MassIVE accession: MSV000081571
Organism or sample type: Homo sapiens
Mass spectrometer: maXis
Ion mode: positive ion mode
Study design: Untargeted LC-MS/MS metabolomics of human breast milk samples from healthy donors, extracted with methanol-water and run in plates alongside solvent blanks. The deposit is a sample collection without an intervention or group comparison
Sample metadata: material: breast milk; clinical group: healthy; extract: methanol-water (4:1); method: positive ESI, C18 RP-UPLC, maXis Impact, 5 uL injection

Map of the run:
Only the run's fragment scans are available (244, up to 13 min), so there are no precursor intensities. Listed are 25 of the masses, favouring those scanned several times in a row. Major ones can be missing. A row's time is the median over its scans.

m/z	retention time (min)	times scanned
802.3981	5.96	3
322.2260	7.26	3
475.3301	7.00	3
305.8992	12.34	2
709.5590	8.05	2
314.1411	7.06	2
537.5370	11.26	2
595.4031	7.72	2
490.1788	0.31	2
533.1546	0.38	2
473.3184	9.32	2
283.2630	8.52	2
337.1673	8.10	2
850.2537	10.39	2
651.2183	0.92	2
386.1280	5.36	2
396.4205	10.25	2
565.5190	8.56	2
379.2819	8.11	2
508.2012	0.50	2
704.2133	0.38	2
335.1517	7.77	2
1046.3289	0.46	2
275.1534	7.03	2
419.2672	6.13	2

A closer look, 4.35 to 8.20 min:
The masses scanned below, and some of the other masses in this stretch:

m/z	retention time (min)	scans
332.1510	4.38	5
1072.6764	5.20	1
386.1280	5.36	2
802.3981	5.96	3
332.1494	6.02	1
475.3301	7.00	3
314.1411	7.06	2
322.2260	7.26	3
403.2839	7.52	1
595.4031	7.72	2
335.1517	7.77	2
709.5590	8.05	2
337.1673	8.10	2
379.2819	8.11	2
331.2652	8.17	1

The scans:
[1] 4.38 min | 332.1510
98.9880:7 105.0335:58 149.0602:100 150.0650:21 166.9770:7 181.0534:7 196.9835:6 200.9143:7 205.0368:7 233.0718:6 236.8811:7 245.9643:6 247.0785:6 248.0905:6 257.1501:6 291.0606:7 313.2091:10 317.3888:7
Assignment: Likely Diethylene glycol dibenzoate, O=C(OCCOCCOC(=O)c1ccccc1)c1ccccc1 (C18H18O5, [M+NH4]+). A better scan would help confirm this.
Possible structures for C18H18O5 [M+NH4]+ (probability):
  Diethylene glycol dibenzoate, O=C(OCCOCCOC(=O)c1ccccc1)c1ccccc1: 74%
  none of these: 26%
Peaks:
  105.0335 C7H5O+ benzoyl
  149.0602 C9H9O2+ (piece *CCOC(=O)c1ccccc1)
  248.0905 C13H14NO4+ (loss of C5H8O)

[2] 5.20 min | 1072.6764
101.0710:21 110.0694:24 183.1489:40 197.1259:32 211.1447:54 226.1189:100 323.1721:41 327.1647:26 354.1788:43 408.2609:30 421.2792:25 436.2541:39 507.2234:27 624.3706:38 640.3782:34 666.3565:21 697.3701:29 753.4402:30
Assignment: Small ions: 101.0710 C4H9N2O+.

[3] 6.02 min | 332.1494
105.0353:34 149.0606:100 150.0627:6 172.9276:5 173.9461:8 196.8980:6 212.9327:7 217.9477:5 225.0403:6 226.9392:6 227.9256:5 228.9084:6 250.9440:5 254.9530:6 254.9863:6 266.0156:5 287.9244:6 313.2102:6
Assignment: Best ion formula, uncertain: C18H22NO5+. A better scan would help confirm this.
Peaks:
  149.0606 C9H9O2+ (loss of C9H13NO3)

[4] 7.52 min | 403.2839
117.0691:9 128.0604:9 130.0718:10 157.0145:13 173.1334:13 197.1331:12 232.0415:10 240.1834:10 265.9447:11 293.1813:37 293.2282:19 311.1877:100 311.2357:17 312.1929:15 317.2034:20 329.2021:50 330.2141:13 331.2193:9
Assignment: Best ion formula, uncertain: C25H39O4+. Some main peaks are unassigned, so the spectrum may be mixed.

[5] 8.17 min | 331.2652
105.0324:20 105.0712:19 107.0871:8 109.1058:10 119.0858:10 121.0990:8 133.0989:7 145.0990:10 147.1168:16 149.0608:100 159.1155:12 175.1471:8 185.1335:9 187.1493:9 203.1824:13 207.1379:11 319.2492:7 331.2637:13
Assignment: Small ions: 119.0858 C9H11+.

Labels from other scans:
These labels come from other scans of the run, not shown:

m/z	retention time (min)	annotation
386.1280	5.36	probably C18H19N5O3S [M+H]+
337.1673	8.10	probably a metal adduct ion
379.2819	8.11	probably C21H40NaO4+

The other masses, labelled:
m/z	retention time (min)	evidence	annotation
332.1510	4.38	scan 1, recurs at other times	likely Diethylene glycol dibenzoate, C18H18O5 [M+NH4]+, usually a lab contaminant (perhaps background, or a peak's tail)
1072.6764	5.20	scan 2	unknown
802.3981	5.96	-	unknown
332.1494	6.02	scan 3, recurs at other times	tentatively C18H22NO5+ (perhaps background, or a peak's tail)
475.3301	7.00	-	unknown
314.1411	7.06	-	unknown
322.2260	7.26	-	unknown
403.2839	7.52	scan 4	tentatively C25H39O4+ (the spectrum may be mixed)
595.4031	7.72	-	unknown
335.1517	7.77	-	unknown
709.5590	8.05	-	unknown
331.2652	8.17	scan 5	unknown